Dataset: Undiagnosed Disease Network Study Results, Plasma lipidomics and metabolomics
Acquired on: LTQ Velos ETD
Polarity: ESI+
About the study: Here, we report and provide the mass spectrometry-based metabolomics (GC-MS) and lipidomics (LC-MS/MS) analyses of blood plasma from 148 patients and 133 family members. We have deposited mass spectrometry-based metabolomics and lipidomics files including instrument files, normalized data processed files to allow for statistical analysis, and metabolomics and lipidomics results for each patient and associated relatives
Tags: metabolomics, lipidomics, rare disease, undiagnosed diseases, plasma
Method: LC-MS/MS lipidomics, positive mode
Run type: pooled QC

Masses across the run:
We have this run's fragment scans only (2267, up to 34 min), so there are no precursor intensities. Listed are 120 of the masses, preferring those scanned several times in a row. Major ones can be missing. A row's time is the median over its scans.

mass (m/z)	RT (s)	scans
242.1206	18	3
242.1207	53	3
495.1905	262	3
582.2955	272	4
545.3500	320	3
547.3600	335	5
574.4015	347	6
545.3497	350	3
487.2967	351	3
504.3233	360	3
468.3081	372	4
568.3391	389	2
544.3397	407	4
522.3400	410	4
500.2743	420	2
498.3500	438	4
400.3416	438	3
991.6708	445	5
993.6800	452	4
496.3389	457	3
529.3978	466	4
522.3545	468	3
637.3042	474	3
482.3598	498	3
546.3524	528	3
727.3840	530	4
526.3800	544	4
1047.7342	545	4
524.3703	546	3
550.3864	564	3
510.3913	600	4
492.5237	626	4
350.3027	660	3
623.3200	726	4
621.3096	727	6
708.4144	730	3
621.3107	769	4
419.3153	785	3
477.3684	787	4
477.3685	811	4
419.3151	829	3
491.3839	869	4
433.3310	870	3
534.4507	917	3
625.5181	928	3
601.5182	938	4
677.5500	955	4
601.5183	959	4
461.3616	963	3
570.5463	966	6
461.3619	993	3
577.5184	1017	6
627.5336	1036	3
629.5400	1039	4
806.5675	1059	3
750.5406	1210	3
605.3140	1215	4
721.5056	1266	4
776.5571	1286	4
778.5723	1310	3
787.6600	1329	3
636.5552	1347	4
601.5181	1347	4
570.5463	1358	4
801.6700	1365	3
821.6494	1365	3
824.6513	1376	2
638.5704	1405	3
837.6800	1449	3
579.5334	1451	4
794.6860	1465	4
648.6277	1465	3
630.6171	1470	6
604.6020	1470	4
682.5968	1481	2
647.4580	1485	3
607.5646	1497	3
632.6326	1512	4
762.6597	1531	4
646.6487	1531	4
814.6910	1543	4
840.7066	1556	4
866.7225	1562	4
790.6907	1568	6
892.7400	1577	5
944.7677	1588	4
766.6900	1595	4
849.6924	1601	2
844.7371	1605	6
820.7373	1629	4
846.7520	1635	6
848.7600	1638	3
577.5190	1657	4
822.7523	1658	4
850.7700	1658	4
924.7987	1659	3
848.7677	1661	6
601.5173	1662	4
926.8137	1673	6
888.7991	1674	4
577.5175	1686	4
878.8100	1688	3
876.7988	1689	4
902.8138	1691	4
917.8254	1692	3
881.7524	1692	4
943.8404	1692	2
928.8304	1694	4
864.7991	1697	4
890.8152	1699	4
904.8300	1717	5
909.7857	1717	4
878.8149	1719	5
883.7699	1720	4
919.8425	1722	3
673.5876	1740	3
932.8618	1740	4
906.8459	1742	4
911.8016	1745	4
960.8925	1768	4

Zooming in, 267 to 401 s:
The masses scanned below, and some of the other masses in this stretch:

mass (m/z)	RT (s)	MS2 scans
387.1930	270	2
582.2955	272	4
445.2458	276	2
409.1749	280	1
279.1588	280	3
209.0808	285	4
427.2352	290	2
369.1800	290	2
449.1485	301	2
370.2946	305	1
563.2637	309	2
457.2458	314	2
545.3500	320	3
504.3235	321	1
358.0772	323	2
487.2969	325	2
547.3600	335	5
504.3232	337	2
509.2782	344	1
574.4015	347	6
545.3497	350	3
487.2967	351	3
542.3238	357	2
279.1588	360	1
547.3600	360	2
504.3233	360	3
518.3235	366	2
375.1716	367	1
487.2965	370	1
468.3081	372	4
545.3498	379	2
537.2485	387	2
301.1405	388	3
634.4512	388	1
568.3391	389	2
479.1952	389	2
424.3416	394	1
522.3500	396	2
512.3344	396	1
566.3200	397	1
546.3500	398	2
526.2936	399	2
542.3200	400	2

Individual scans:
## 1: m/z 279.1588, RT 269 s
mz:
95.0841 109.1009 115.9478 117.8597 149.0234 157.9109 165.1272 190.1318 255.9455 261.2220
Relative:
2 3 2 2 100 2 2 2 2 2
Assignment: [M+H]+ of C16H22O4; a weak lead is Dibutyl phthalate, CCCCOC(=O)c1ccccc1C(=O)OCCCC or something close to it. (p = 0.52). Likely class: Benzene and substituted derivatives.
Peak formulas, by exact mass: 149.0234 C8H5O3+

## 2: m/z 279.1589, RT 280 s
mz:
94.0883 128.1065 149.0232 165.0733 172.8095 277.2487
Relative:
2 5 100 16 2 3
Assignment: Ion C16H23O4+, likely [M+H]+ of C16H22O4; structure open. (p = 0.90). Likely class: Benzene and substituted derivatives.
Peak formulas, by exact mass: 149.0232 C8H5O3+
Structure candidates for C16H22O4 [M+H]+, most likely first: Diisobutyl phthalate, CC(C)COC(=O)c1ccccc1C(=O)OCC(C)C (33%) | Dibutyl phthalate, CCCCOC(=O)c1ccccc1C(=O)OCCCC (9%) | MEHP, CCCCC(CC)COC(=O)c1ccccc1C(=O)O (5%) | Octyl hydrogen phthalate, CCCCCCCCOC(=O)c1ccccc1C(=O)O (3%) | 2-Methyl butyl propyl phthalate, CCCOC(=O)c1ccccc1C(=O)OCC(C)CC (3%) | not listed (47%)

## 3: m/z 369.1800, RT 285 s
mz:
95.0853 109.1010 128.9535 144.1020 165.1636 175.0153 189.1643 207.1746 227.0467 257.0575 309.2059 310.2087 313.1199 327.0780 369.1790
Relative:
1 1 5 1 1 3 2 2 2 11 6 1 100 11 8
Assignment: Ion formula probably C21H25N2O4+. A better scan would help confirm this.

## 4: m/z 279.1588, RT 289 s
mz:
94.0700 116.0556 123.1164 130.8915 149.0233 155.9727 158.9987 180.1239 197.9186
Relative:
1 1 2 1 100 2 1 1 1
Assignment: Ion C16H23O4+, likely [M+H]+ of C16H22O4; structure open. (p = 0.95). Likely class: Benzene and substituted derivatives.
Peak formulas, by exact mass: 149.0233 C8H5O3+

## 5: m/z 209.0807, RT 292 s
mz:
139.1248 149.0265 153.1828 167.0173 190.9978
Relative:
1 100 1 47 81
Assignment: Ion formula probably C11H13O4+. A better scan would help confirm this. Much of the strong signal is not assigned to this ion.

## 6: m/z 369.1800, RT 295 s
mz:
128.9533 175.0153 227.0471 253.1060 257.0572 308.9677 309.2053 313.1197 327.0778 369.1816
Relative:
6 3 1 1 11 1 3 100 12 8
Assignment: Ion formula probably C21H25N2O4+. A better scan would help confirm this.

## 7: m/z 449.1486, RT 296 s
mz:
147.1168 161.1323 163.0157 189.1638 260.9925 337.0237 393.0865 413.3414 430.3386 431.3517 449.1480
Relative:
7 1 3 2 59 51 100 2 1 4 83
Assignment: Neutral losses: C4H8 to 393.0865. Fragments with one fitting formula: 147.1168 C11H15+. Tentative formulas, best first: C19H31O8P2+, score 0.31; C24H27NaO5P+, score 0.11.

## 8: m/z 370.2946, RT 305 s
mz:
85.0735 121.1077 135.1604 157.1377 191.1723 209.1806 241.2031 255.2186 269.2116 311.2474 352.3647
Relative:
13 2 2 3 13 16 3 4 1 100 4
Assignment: Ion formula probably C21H40NO4+. A better scan would help confirm this.

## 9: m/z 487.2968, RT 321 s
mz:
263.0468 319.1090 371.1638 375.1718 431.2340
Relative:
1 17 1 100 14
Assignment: [M+H]+ of C29H43O4P; best candidate, uncertain: CC(C)(C)c1cc2c(c(C(C)(C)C)c1)OP(=O)(O)Oc1c(cc(C(C)(C)C)cc1C(C)(C)C)C2. (p = 0.53). Likely class: Organic phosphoric acids and derivatives.
Peak formulas, by exact mass: 319.1090 C17H20O4P+ | 375.1718 C21H28O4P+ | 431.2340 C25H36O4P+
Structure candidates for C29H43O4P [M+H]+, most likely first: CC(C)(C)c1cc2c(c(C(C)(C)C)c1)OP(=O)(O)Oc1c(cc(C(C)(C)C)cc1C(C)(C)C)C2 (53%) | CC(C)(C)c1ccc2c(C(C)(C)C)c1Cc1c(C(C)(C)C)ccc(c1C(C)(C)C)OP(=O)(O)O2 (4%) | COP1(=O)Oc2c(cc(C(C)(C)C)cc2C(C)(C)C)-c2cc(C(C)(C)C)cc(C(C)(C)C)c2O1 (4%) | CC(C)(C)c1cc2c(c(C(C)(C)C)c1)Cc1c(cc(C(C)(C)C)cc1C(C)(C)C)OP(=O)(O)O2 (4%) | not listed (35%)

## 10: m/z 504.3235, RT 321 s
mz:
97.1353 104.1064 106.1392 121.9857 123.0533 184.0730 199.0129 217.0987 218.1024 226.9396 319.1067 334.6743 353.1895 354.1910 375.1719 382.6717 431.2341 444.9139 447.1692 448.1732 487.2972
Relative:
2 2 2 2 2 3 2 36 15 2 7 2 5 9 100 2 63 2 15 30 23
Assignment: Comes out with scan 9, and the two masses fit one molecule, C29H43O4P, as [M+H]+ there and [M+NH4]+ here. So this ion is probably C29H47NO4P+.
Peak formulas, by exact mass: 217.0987 C10H18O3P+ | 375.1719 C21H28O4P+ | 431.2341 C25H36O4P+ | 487.2972 C29H44O4P+

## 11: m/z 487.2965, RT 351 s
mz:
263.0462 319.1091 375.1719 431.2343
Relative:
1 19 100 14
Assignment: [M+H]+ of C29H43O4P; best candidate, uncertain: CC(C)(C)c1cc2c(c(C(C)(C)C)c1)OP(=O)(O)Oc1c(cc(C(C)(C)C)cc1C(C)(C)C)C2. (p = 0.54). Likely class: Organic phosphoric acids and derivatives.
Peak formulas, by exact mass: 319.1091 C17H20O4P+ | 375.1719 C21H28O4P+ | 431.2343 C25H36O4P+
Structure candidates for C29H43O4P [M+H]+, most likely first: CC(C)(C)c1cc2c(c(C(C)(C)C)c1)OP(=O)(O)Oc1c(cc(C(C)(C)C)cc1C(C)(C)C)C2 (54%) | CC(C)(C)c1ccc2c(C(C)(C)C)c1Cc1c(C(C)(C)C)ccc(c1C(C)(C)C)OP(=O)(O)O2 (4%) | COP1(=O)Oc2c(cc(C(C)(C)C)cc2C(C)(C)C)-c2cc(C(C)(C)C)cc(C(C)(C)C)c2O1 (4%) | CC(C)(C)c1cc2c(c(C(C)(C)C)c1)Cc1c(cc(C(C)(C)C)cc1C(C)(C)C)OP(=O)(O)O2 (4%) | not listed (34%)

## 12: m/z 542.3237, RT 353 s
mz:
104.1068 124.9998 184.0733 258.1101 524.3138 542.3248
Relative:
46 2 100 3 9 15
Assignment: LPC 20:5, C28H48NO7P, [M+H]+; lysophosphatidylcholine by its class-specific fragments. The chain is known only by its carbons and double bonds.
Peak formulas, by exact mass: 104.1068 C5H14NO+ | 184.0733 C5H15NO4P+ | 524.3138 C28H47NO6P+ | 542.3248 C28H49NO7P+ precursor

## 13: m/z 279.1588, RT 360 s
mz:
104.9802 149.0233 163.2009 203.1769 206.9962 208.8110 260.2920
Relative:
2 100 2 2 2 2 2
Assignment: Ion C16H23O4+, likely [M+H]+ of C16H22O4; structure open. (p = 0.88). Likely class: Benzene and substituted derivatives.
Peak formulas, by exact mass: 149.0233 C8H5O3+
Structure candidates for C16H22O4 [M+H]+, most likely first: Dibutyl phthalate, CCCCOC(=O)c1ccccc1C(=O)OCCCC (29%) | Diisobutyl phthalate, CC(C)COC(=O)c1ccccc1C(=O)OCC(C)C (9%) | Octyl hydrogen phthalate, CCCCCCCCOC(=O)c1ccccc1C(=O)O (6%) | not listed (56%)

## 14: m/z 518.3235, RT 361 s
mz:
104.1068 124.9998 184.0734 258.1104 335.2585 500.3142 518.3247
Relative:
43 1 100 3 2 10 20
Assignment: LPC 18:3, C26H48NO7P, [M+H]+; lysophosphatidylcholine by its class-specific fragments.
Peak formulas, by exact mass: 104.1068 C5H14NO+ | 184.0734 C5H15NO4P+ | 500.3142 C26H47NO6P+ | 518.3247 C26H49NO7P+ precursor

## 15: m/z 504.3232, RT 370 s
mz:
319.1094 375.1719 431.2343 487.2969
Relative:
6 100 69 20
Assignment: Ion formula probably C29H47NO4P+. (p = 0.59).
Peak formulas, by exact mass: 319.1094 C17H20O4P+ | 375.1719 C21H28O4P+ | 431.2343 C25H36O4P+ | 487.2969 C29H44O4P+
Structure candidates for C29H43O4P [M+NH4]+, most likely first: CC(C)(C)c1cc2c(c(C(C)(C)C)c1)OP(=O)(O)Oc1c(cc(C(C)(C)C)cc1C(C)(C)C)C2 (47%) | not listed (53%)

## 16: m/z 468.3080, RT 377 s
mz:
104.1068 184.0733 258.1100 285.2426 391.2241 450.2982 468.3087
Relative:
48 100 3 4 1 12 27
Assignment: Level 3: LPC 14:0 | C22H46NO7P | [M+H]+. Branching and the place of the chain on the backbone are not determined.
Peak formulas, by exact mass: 104.1068 C5H14NO+ | 184.0733 C5H15NO4P+ | 450.2982 C22H45NO6P+ | 468.3087 C22H47NO7P+ precursor

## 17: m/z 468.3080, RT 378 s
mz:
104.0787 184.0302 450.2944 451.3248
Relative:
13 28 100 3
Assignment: Ion formula C22H47NO7P+; adduct and structure open. A better scan would help confirm this.

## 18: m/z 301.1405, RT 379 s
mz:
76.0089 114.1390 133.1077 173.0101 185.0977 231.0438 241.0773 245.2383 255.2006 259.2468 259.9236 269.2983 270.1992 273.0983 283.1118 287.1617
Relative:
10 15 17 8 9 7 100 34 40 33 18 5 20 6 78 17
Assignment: Ion formula C16H22NaO4+; adduct and structure open. This ion alone may not settle the call.

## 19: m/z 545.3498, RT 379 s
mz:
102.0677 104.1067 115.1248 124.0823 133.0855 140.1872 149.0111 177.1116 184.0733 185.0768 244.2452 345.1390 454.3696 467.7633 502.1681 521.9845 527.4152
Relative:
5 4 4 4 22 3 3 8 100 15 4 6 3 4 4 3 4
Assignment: Ion formula probably C31H50N2O4P+. This ion alone may not settle the call. (p = 0.58).
Peak formulas, by exact mass: 104.1067 C5H14NO+ | 184.0733 C5H15NO4P+

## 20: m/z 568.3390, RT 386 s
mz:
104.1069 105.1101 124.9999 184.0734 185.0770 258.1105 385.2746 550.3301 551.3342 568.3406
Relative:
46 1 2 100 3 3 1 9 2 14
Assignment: Lipid: LPC 22:6 (C30H50NO7P, [M+H]+). The chain is known only by its carbons and double bonds.
Peak formulas, by exact mass: 104.1069 C5H14NO+ | 184.0734 C5H15NO4P+ | 550.3301 C30H49NO6P+ | 568.3406 C30H51NO7P+ precursor

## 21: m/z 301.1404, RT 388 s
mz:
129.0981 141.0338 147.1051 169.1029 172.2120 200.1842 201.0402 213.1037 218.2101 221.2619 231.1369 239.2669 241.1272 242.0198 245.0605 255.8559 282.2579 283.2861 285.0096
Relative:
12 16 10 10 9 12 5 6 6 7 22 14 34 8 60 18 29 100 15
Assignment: Ion formula C16H22NaO4+; adduct and structure open. This ion alone may not settle the call.

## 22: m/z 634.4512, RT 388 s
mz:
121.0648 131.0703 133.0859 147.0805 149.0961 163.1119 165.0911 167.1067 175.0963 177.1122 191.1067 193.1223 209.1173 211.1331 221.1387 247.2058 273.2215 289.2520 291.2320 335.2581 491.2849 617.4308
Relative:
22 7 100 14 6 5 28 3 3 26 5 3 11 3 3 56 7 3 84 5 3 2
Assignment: [M+NH4]+ of C33H60O10; best candidate, uncertain: Nonoxynol-9, CCCCCCCCCc1ccc(OCCOCCOCCOCCOCCOCCOCCOCCOCCO)cc1. (p = 0.52). Likely class: Phenol ethers.
Peak formulas, by exact mass: 121.0648 C8H9O+ | 131.0703 C6H11O3+ | 133.0859 C6H13O3+ | 147.0805 C10H11O+ | 149.0961 C10H13O+ | 163.1119 C11H15O+ | 165.0911 C10H13O2+ | 177.1122 C8H17O4+ | 191.1067 C12H15O2+ | 209.1173 C12H17O3+ | 247.2058 C17H27O+ | 273.2215 C19H29O+ | 291.2320 C19H31O2+ | 335.2581 C21H35O3+
Structure candidates for C33H60O10 [M+NH4]+, most likely first: Nonoxynol-9, CCCCCCCCCc1ccc(OCCOCCOCCOCCOCCOCCOCCOCCOCCO)cc1 (52%) | CCC(C)CCC(CC)c1ccc(OCCOCCOCCOCCOCCOCCOCCOCCOCCO)cc1 (7%) | CCC(C)CC(C)(CC)c1ccc(OCCOCCOCCOCCOCCOCCOCCOCCOCCO)cc1 (6%) | CCCCCCC(C)(C)c1ccc(OCCOCCOCCOCCOCCOCCOCCOCCOCCO)cc1 (5%) | not listed (30%)

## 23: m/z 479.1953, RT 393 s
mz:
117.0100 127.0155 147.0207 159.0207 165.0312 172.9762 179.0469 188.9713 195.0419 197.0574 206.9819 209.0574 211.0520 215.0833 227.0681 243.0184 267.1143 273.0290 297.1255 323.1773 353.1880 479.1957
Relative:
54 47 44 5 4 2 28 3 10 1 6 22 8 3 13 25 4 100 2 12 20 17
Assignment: Ion C21H37O8P2+, likely [M+H]+ of C21H36O8P2; structure open. (p = 0.81).
Peak formulas, by exact mass: 127.0155 C2H8O4P+ | 147.0207 C5H8O3P+ | 159.0207 C6H8O3P+ | 165.0312 C5H10O4P+ | 179.0469 C6H12O4P+ | 195.0419 C6H12O5P+ | 206.9819 C2H9O7P2+ | 209.0574 C7H14O5P+ | 211.0520 C10H12O3P+ | 243.0184 C6H13O6P2+ | 273.0290 C7H15O7P2+ | 323.1773 C18H28O3P+ | 353.1880 C19H30O4P+ | 479.1957 C21H37O8P2+ precursor
Structure candidates for C21H36O8P2 [M+H]+, most likely first: COP(=O)(OC)OCC1(CO)COP(Oc2ccc(C(C)(C)C)cc2C(C)(C)C)OC1 (in silico) (13%) | not listed (87%)

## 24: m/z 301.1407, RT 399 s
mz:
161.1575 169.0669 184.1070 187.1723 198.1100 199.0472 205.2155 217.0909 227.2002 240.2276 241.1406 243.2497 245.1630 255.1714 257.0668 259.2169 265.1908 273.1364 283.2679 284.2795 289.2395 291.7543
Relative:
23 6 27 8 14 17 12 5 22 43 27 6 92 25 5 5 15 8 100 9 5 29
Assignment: Ion formula C16H22NaO4+; adduct and structure open. This ion alone may not settle the call.

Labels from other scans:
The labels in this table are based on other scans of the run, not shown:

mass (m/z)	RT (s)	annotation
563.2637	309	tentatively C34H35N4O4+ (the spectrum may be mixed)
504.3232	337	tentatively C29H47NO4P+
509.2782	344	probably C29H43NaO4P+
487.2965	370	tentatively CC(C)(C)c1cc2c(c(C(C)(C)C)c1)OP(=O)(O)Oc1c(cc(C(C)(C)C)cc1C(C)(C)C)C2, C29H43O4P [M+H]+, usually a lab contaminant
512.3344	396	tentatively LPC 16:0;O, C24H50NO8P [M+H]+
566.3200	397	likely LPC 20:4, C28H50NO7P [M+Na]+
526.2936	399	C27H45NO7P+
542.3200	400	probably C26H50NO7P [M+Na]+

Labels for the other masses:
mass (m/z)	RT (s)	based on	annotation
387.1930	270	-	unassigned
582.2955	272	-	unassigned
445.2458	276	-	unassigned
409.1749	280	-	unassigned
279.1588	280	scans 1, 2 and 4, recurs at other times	tentatively Dibutyl phthalate or an isomer, C16H22O4 [M+H]+, usually a lab contaminant (perhaps background, or a peak's tail)
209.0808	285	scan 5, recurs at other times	tentatively C11H13O4+ (the spectrum may be mixed) (perhaps background, or a peak's tail)
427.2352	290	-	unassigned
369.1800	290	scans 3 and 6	tentatively C21H25N2O4+
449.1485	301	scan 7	unassigned
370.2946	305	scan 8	tentatively C21H40NO4+
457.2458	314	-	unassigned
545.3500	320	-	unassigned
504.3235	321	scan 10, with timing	probably [M+NH4]+ of the molecule that gives 487.2969 (C29H43O4P), usually a lab contaminant
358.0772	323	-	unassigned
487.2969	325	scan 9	tentatively CC(C)(C)c1cc2c(c(C(C)(C)C)c1)OP(=O)(O)Oc1c(cc(C(C)(C)C)cc1C(C)(C)C)C2, C29H43O4P [M+H]+, usually a lab contaminant
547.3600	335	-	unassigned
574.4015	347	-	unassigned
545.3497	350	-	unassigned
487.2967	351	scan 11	tentatively CC(C)(C)c1cc2c(c(C(C)(C)C)c1)OP(=O)(O)Oc1c(cc(C(C)(C)C)cc1C(C)(C)C)C2, C29H43O4P [M+H]+, usually a lab contaminant
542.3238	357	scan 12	LPC 20:5, C28H48NO7P [M+H]+
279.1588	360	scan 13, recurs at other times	probably C16H22O4 [M+H]+ (perhaps background, or a peak's tail)
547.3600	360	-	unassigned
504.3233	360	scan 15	tentatively C29H47NO4P+
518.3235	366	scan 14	LPC 18:3, C26H48NO7P [M+H]+
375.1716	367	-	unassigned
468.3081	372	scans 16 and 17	LPC 14:0, C22H46NO7P [M+H]+
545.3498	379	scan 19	tentatively C31H50N2O4P+
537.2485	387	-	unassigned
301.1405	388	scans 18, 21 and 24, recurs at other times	probably C16H22NaO4+ (perhaps background, or a peak's tail)
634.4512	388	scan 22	tentatively Nonoxynol-9, C33H60O10 [M+NH4]+, usually a lab contaminant
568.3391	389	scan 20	LPC 22:6, C30H50NO7P [M+H]+
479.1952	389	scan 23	probably C21H36O8P2 [M+H]+
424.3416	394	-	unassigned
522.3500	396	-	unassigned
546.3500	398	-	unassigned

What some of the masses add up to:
- At 325 s, 2 masses probably come from one molecule, tentatively CC(C)(C)c1cc2c(c(C(C)(C)C)c1)OP(=O)(O)Oc1c(cc(C(C)(C)C)cc1C(C)(C)C)C2 (C29H43O4P), usually a lab contaminant: 487.2969 [M+H]+ and 504.3235 [M+NH4]+.